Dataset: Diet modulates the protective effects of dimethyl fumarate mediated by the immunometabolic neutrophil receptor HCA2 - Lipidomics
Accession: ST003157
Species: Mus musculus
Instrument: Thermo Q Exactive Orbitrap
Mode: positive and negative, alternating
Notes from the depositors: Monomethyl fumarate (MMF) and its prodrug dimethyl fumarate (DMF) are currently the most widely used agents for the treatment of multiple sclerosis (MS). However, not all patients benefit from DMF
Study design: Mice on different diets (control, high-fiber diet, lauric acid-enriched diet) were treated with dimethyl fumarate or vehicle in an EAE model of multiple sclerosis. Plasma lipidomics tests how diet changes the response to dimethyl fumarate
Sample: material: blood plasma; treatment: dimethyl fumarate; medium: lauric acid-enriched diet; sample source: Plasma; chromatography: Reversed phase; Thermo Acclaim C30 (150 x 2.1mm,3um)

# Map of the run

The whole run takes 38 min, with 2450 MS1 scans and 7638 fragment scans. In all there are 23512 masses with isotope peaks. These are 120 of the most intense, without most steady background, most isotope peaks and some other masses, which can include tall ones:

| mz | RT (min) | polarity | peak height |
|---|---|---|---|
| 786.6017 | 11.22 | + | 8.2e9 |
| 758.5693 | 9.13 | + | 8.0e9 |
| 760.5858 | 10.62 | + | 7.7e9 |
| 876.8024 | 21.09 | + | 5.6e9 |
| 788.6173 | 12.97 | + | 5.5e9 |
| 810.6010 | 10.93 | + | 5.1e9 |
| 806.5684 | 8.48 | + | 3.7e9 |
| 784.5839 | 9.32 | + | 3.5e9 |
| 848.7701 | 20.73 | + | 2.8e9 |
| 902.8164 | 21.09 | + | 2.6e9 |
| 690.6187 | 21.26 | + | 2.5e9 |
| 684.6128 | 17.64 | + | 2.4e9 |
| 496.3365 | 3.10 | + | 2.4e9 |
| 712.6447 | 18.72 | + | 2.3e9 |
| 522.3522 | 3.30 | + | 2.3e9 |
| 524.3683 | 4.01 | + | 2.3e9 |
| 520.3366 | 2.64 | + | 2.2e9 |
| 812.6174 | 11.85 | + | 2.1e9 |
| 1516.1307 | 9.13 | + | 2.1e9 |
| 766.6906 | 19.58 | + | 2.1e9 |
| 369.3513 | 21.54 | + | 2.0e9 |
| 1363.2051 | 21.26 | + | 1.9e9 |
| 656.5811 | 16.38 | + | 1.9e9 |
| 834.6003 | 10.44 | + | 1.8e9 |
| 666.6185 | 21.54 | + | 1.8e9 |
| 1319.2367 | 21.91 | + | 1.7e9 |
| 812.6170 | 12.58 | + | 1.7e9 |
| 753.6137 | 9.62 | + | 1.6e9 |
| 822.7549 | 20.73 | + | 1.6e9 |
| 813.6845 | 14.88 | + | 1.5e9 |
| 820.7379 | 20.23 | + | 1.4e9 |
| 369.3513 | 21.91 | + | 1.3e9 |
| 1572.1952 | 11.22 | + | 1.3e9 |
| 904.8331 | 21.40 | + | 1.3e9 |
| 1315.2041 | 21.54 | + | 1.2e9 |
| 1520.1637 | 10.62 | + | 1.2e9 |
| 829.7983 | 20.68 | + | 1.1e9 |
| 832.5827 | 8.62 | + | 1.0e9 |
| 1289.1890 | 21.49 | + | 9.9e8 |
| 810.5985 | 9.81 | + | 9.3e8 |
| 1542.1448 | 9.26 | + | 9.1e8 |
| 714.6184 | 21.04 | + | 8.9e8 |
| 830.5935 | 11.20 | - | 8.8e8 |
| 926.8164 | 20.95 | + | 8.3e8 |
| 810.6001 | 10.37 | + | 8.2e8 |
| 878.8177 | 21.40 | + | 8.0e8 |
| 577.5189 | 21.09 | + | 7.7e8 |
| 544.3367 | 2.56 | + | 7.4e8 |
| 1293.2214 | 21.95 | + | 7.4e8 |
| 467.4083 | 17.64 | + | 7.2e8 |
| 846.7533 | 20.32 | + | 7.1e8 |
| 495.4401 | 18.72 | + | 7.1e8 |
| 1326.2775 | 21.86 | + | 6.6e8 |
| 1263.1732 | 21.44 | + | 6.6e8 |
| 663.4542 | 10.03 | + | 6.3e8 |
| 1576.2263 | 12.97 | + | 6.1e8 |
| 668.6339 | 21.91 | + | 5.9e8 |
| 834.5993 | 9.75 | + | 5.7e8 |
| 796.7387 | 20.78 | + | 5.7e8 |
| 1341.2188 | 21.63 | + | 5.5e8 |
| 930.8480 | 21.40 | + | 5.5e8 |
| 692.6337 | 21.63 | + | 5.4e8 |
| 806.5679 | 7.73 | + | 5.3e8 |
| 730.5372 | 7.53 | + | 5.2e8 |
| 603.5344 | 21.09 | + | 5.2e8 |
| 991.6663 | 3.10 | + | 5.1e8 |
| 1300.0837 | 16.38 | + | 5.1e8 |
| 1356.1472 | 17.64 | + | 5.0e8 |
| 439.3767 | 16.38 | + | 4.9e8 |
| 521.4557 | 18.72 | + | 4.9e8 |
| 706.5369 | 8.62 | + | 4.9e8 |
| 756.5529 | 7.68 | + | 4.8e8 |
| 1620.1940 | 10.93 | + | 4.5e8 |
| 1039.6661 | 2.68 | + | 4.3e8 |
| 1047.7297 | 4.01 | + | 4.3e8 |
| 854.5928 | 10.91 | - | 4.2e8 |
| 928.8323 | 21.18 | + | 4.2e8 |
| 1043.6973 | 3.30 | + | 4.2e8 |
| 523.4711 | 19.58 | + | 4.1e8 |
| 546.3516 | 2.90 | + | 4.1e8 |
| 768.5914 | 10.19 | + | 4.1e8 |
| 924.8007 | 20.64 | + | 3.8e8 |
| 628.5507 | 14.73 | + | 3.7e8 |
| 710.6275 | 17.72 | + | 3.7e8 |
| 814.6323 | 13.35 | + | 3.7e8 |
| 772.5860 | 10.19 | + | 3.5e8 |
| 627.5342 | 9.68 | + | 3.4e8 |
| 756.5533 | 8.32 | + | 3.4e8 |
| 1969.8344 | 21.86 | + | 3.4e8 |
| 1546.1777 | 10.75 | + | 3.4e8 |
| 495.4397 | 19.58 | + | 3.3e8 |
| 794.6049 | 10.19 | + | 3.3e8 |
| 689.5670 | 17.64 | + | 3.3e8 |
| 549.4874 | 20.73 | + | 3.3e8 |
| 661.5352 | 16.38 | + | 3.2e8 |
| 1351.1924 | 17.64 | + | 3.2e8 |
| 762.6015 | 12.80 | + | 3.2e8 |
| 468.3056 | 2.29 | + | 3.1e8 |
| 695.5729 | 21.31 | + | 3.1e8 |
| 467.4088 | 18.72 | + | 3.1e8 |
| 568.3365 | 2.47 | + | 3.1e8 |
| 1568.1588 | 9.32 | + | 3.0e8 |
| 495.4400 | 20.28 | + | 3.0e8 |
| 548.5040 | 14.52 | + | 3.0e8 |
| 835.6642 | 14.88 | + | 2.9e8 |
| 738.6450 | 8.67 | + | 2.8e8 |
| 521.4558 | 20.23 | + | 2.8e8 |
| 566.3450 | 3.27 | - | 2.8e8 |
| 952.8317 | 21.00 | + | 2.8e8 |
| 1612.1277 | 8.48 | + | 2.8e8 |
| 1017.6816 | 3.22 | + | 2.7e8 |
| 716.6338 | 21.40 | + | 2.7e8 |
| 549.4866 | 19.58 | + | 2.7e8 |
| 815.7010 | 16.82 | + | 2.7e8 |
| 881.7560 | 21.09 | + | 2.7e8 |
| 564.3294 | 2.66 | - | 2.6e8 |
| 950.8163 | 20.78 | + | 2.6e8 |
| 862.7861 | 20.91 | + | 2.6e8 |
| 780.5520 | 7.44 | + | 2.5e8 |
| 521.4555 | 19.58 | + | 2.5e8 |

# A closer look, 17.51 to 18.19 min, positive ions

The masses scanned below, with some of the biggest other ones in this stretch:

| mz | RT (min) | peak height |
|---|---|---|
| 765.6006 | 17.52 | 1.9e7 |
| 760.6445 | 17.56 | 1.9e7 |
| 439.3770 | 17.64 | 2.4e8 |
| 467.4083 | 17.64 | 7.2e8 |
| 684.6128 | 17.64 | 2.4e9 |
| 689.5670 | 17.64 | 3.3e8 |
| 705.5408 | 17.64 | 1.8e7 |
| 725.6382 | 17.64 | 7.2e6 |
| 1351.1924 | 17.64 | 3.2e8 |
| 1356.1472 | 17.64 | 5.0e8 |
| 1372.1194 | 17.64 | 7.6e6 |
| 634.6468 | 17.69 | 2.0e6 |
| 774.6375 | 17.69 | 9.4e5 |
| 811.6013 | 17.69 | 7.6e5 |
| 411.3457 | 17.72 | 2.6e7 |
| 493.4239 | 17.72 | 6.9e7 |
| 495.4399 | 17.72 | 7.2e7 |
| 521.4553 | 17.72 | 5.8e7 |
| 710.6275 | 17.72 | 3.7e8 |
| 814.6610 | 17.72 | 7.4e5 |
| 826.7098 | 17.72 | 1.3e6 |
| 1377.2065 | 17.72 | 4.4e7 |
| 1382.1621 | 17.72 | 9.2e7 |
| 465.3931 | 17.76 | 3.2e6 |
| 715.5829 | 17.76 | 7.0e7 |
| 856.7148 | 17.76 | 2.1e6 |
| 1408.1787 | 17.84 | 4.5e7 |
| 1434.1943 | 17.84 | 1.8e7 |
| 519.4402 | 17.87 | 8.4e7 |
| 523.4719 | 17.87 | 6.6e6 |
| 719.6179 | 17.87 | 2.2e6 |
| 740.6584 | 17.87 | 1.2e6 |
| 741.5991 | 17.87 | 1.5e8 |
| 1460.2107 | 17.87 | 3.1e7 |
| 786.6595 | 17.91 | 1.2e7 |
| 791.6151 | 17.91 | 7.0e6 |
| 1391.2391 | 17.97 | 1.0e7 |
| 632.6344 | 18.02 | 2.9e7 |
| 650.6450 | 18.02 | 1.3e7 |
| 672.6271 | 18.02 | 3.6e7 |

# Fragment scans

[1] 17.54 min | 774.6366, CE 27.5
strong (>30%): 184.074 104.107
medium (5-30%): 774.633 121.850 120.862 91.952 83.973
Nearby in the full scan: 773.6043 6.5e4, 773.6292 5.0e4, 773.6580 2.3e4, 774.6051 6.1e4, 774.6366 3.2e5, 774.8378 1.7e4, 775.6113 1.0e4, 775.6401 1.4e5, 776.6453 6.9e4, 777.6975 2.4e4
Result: ether phosphatidylcholine; PC O-36:1; C44H88NO7P; [M+H]+.
Peak formulas, by exact mass:
  104.107 = C5H14NO+
  184.074 = C5H15NO4P+
  774.633 = C44H89NO7P+ (precursor)

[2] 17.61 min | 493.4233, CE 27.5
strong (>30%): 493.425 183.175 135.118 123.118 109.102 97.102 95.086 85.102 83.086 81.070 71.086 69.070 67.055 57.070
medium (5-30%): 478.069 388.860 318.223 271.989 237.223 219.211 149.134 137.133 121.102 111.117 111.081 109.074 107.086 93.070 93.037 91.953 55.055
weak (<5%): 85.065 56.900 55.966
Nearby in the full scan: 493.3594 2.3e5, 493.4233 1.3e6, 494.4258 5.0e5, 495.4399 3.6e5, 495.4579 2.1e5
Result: Tentative composition C31H57O4+.
Peak formulas, by exact mass:
  55.055 = C4H7+
  57.070 = C4H9+
  67.055 = C5H7+
  69.070 = C5H9+
  71.086 = C5H11+
  81.070 = C6H9+
  83.086 = C6H11+
  85.065 = C5H9O+
  85.102 = C6H13+
  93.070 = C7H9+
  95.086 = C7H11+
  97.102 = C7H13+
  107.086 = C8H11+
  109.102 = C8H13+
  111.081 = C7H11O+
  111.117 = C8H15+
  121.102 = C9H13+
  123.118 = C9H15+
  135.118 = C10H15+
  137.133 = C10H17+
  149.134 = C11H17+
  183.175 = C12H23O+
  219.211 = C16H27+
  237.223 = C16H29O+
  493.425 = C31H57O4+ (precursor)

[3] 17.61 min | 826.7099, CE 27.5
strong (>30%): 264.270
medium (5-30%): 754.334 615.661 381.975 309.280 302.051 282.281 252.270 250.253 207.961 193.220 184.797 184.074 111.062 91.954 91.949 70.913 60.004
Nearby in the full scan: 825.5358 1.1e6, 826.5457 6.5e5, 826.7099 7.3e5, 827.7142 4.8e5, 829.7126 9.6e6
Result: Level 3: HexCer 18:1;O2/25:0 | C49H95NO8 | [M+H]+.
Peak formulas, by exact mass:
  250.253 = C17H32N+
  252.270 = C17H34N+
  264.270 = C18H34N+
  282.281 = C18H36NO+
  309.280 = C20H37O2+

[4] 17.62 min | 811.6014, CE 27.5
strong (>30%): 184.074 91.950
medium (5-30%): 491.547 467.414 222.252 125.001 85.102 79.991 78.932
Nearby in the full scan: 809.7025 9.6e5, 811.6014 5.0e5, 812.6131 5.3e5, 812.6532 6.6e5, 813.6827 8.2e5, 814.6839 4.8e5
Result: Tentatively the lipid PC 38:4 (C46H84NO8P, [M+H]+). The selected precursor is its M+1 isotope peak.

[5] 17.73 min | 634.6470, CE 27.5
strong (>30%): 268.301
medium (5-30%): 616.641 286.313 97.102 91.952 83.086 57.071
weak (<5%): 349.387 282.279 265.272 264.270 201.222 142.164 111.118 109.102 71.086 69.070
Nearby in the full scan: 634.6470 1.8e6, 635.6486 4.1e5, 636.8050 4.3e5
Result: C42H84NO2+; most likely C42H83NO2 as [M+H]+. No structure assigned.
Peak formulas, by exact mass:
  57.071 = C4H9+
  69.070 = C5H9+
  83.086 = C6H11+
  97.102 = C7H13+
  111.118 = C8H15+
  264.270 = C18H34N+
  268.301 = C18H38N+
  286.313 = C18H40NO+
  616.641 = C42H82NO+ (H2O lost)

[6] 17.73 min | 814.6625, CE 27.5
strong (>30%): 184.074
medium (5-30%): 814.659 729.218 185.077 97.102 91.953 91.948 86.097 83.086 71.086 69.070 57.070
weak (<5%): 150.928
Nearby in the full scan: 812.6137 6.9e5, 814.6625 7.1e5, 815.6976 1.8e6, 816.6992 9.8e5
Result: Small ions: 97.102 C7H13+, 86.097 C5H12N+, 83.086 C6H11+, 71.086 C5H11+, 69.070 C5H9+, 57.070 C4H9+. No confident formula. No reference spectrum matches.

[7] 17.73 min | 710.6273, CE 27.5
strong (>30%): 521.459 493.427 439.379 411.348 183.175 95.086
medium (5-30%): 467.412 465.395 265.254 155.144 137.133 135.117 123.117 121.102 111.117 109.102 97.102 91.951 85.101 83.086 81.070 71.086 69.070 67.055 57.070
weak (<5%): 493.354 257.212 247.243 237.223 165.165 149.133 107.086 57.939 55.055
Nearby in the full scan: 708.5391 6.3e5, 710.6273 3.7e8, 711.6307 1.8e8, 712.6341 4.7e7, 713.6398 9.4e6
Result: triacylglycerol; TG 40:1; C43H80O6; [M+NH4]+.
Peak formulas, by exact mass:
  57.070 = C4H9+
  67.055 = C5H7+
  69.070 = C5H9+
  71.086 = C5H11+
  81.070 = C6H9+
  83.086 = C6H11+
  85.101 = C6H13+
  95.086 = C7H11+
  97.102 = C7H13+
  109.102 = C8H13+
  111.117 = C8H15+
  121.102 = C9H13+
  123.117 = C9H15+
  135.117 = C10H15+
  137.133 = C10H17+
  155.144 = C10H19O+
  165.165 = C12H21+
  183.175 = C12H23O+
  237.223 = C16H29O+
  265.254 = C18H33O+
  411.348 = C25H47O4+
  439.379 = C27H51O4+
  465.395 = C29H53O4+
  467.412 = C29H55O4+
  493.427 = C31H57O4+
  521.459 = C33H61O4+ (C10H23NO2 lost)

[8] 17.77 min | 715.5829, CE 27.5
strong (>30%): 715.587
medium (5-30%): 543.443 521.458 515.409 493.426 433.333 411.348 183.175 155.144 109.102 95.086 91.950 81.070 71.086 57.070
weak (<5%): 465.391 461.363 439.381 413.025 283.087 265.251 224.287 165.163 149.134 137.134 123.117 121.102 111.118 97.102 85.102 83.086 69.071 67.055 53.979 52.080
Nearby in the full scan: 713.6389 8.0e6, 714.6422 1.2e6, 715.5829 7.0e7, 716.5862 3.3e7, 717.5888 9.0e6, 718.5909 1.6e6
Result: Comes out with scan 7, and together they fit one molecule, C43H80O6, as [M+NH4]+ there and [M+Na]+ here. So this ion is probably C43H80NaO6+.
Peak formulas, by exact mass:
  57.070 = C4H9+
  67.055 = C5H7+
  69.071 = C5H9+
  71.086 = C5H11+
  81.070 = C6H9+
  83.086 = C6H11+
  85.102 = C6H13+
  95.086 = C7H11+
  97.102 = C7H13+
  109.102 = C8H13+
  111.118 = C8H15+
  121.102 = C9H13+
  123.117 = C9H15+
  137.134 = C10H17+
  149.134 = C11H17+
  155.144 = C10H19O+
  165.163 = C12H21+
  183.175 = C12H23O+
  465.391 = C27H54NaO4+
  515.409 = C31H56NaO4+
  543.443 = C33H60NaO4+ (C10H20O2 lost)
  715.587 = C43H80NaO6+ (precursor)

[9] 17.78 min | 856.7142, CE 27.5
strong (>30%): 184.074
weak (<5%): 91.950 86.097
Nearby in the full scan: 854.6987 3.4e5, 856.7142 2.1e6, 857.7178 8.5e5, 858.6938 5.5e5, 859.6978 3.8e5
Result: [M+H]+ of PC O-42:2, C50H98NO7P (rule-based lipid annotation).
Peak formulas, by exact mass:
  184.074 = C5H15NO4P+

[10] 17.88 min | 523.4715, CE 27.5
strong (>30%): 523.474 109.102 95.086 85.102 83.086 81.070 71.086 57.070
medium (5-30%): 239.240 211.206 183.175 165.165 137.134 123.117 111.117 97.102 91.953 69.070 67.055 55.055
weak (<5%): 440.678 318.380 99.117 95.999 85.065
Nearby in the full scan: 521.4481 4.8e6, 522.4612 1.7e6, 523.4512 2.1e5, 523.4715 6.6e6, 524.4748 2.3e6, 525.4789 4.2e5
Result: C33H63O4+; most likely C33H64O5 as [M+H-H2O]+. No structure assigned. Class: Glycerolipids.
Peak formulas, by exact mass:
  55.055 = C4H7+
  57.070 = C4H9+
  67.055 = C5H7+
  69.070 = C5H9+
  71.086 = C5H11+
  81.070 = C6H9+
  83.086 = C6H11+
  85.102 = C6H13+
  95.086 = C7H11+
  97.102 = C7H13+
  99.117 = C7H15+
  109.102 = C8H13+
  111.117 = C8H15+
  123.117 = C9H15+
  137.134 = C10H17+
  165.165 = C12H21+
  183.175 = C12H23O+
  211.206 = C14H27O+
  239.240 = C16H31O+
  523.474 = C33H63O4+ (precursor)

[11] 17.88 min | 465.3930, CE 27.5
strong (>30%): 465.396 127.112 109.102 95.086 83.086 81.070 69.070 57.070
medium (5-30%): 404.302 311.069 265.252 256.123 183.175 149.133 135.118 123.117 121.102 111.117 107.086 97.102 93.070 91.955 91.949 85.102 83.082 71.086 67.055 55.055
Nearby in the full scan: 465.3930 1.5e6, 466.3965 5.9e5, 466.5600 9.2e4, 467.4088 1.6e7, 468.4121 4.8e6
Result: C29H53O4+; most likely C29H54O5 as [M+H-H2O]+. No structure assigned. Class: Glycerolipids.
Peak formulas, by exact mass:
  55.055 = C4H7+
  57.070 = C4H9+
  67.055 = C5H7+
  69.070 = C5H9+
  71.086 = C5H11+
  81.070 = C6H9+
  83.086 = C6H11+
  85.102 = C6H13+
  93.070 = C7H9+
  95.086 = C7H11+
  97.102 = C7H13+
  107.086 = C8H11+
  109.102 = C8H13+
  111.117 = C8H15+
  121.102 = C9H13+
  123.117 = C9H15+
  127.112 = C8H15O+
  135.118 = C10H15+
  149.133 = C11H17+
  183.175 = C12H23O+
  265.252 = C18H33O+
  465.396 = C29H53O4+ (precursor)

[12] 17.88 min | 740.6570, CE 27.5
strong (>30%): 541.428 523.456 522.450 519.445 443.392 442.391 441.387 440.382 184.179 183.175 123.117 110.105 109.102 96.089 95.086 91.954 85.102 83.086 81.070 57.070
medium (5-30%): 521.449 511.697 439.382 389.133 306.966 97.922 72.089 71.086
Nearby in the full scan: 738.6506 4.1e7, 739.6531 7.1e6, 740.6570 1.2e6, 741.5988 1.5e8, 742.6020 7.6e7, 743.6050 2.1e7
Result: Small ions: 123.117 C9H15+, 109.102 C8H13+, 95.086 C7H11+, 85.102 C6H13+, 83.086 C6H11+, 81.070 C6H9+, 71.086 C5H11+, 57.070 C4H9+. Candidate ion formulas, none certain: C48H86NO4+, score 0.31. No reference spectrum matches.

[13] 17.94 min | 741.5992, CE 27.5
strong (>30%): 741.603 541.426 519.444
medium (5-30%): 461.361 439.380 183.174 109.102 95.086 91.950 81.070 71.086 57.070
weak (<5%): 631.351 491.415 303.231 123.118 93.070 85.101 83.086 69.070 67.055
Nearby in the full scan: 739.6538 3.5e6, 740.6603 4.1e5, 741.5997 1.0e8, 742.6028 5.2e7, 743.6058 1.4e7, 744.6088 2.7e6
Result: Tentative composition C45H82NaO6+.
Peak formulas, by exact mass:
  57.070 = C4H9+
  67.055 = C5H7+
  69.070 = C5H9+
  71.086 = C5H11+
  81.070 = C6H9+
  83.086 = C6H11+
  85.101 = C6H13+
  93.070 = C7H9+
  95.086 = C7H11+
  109.102 = C8H13+
  123.118 = C9H15+
  183.174 = C12H23O+
  491.415 = C31H55O4+
  541.426 = C33H58NaO4+
  741.603 = C45H82NaO6+ (precursor)

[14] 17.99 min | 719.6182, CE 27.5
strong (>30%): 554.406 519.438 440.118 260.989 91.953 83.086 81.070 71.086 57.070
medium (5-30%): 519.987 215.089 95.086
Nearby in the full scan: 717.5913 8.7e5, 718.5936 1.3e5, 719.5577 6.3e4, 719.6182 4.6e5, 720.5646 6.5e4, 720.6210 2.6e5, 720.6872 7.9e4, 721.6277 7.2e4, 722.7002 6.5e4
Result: Appears at about the same time as scan 13, and the two masses fit one molecule, C45H82O6, as [M+Na]+ there and [M+H]+ here. That would make the ion C45H83O6+.

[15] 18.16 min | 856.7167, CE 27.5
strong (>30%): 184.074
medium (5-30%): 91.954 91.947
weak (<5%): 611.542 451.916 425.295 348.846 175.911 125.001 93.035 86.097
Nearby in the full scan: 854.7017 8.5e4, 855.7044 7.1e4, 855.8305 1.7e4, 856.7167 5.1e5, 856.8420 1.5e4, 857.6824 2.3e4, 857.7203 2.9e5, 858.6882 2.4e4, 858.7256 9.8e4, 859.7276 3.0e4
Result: [M+H]+ of PC O-42:2, C50H98NO7P (rule-based lipid annotation).
Peak formulas, by exact mass:
  184.074 = C5H15NO4P+

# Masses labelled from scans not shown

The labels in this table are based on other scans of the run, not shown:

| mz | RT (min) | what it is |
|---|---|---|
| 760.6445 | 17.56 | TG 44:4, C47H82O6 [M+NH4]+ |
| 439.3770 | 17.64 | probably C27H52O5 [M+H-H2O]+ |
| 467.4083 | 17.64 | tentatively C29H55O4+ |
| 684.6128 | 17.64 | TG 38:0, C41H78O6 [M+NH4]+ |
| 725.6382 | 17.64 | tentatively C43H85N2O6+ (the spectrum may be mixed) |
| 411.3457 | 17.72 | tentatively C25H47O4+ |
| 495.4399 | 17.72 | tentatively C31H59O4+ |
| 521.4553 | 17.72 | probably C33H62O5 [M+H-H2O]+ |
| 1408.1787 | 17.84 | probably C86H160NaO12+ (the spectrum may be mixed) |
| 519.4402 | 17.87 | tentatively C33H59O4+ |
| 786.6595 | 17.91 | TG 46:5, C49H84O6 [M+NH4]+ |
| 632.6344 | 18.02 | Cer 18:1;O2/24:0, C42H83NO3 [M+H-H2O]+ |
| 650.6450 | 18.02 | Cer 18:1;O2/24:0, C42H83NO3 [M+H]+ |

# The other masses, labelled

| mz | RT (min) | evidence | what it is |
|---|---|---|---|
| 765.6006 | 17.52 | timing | probably [M+Na]+ of the molecule that gives 760.6445 (TG 44:4) |
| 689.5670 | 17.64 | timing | probably [M+Na]+ of the molecule that gives 684.6128 (TG 38:0) |
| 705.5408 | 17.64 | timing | probably [M+K]+ of the molecule that gives 684.6128 (TG 38:0) |
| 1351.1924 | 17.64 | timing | probably [2M+NH4]+ of the molecule that gives 684.6128 (TG 38:0) |
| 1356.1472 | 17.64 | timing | probably [2M+Na]+ of the molecule that gives 684.6128 (TG 38:0) |
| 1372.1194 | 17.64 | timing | probably [2M+K]+ of the molecule that gives 684.6128 (TG 38:0) |
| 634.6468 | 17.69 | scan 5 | probably C42H83NO2 [M+H]+ |
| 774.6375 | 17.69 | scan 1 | PC O-36:1, C44H88NO7P [M+H]+ |
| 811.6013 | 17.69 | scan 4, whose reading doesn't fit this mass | unassigned |
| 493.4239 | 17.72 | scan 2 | tentatively C31H57O4+ |
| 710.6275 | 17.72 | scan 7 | TG 40:1, C43H80O6 [M+NH4]+ |
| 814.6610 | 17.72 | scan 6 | unassigned |
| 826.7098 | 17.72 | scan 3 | HexCer 18:1;O2/25:0, C49H95NO8 [M+H]+ |
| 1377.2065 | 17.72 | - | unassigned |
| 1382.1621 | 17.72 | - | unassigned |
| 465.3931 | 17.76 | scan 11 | probably C29H54O5 [M+H-H2O]+ |
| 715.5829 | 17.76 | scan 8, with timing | probably [M+Na]+ of the molecule that gives 710.6275 (TG 40:1) |
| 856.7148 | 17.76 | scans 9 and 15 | PC O-42:2, C50H98NO7P [M+H]+ |
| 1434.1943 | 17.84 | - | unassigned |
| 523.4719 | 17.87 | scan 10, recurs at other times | probably C33H64O5 [M+H-H2O]+ (perhaps background, or a peak's tail) |
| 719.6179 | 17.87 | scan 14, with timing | probably [M+H]+ of the molecule that gives 741.5991 (tentatively C45H82O6) |
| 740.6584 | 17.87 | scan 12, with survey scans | probably an isotope peak of 736.6448 |
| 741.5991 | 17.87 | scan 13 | tentatively C45H82NaO6+, which with 719.6179 and 1460.2107 fits [M+Na]+ of C45H82O6 |
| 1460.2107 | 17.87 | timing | probably [2M+Na]+ of the molecule that gives 741.5991 (tentatively C45H82O6) |
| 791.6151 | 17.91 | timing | probably [M+Na]+ of the molecule that gives 786.6595 (TG 46:5) |
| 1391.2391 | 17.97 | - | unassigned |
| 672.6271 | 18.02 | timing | probably [M+Na]+ of the molecule that gives 650.6450 (Cer 18:1;O2/24:0) |

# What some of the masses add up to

- At 17.56 min, 2 masses probably come from one molecule, TG 44:4 (C47H82O6): 760.6445 [M+NH4]+ and 765.6006 [M+Na]+.
- At 17.64 min, 6 masses probably come from one molecule, TG 38:0 (C41H78O6): 684.6128 [M+NH4]+, 689.5670 [M+Na]+, 705.5408 [M+K]+, 1356.1472 [2M+Na]+, 1351.1924 [2M+NH4]+ and 1372.1194 [2M+K]+.
- At 17.72 min, 2 masses probably come from one molecule, TG 40:1 (C43H80O6): 710.6275 [M+NH4]+ and 715.5829 [M+Na]+.
- At 17.87 min, 3 masses probably come from one molecule, C45H82O6: 741.5991 [M+Na]+, 719.6179 [M+H]+ and 1460.2107 [2M+Na]+.
- At 17.91 min, 2 masses probably come from one molecule, TG 46:5 (C49H84O6): 786.6595 [M+NH4]+ and 791.6151 [M+Na]+.
- At 18.02 min, 2 masses probably come from one molecule, Cer 18:1;O2/24:0 (C42H83NO3): 650.6450 [M+H]+ and 672.6271 [M+Na]+.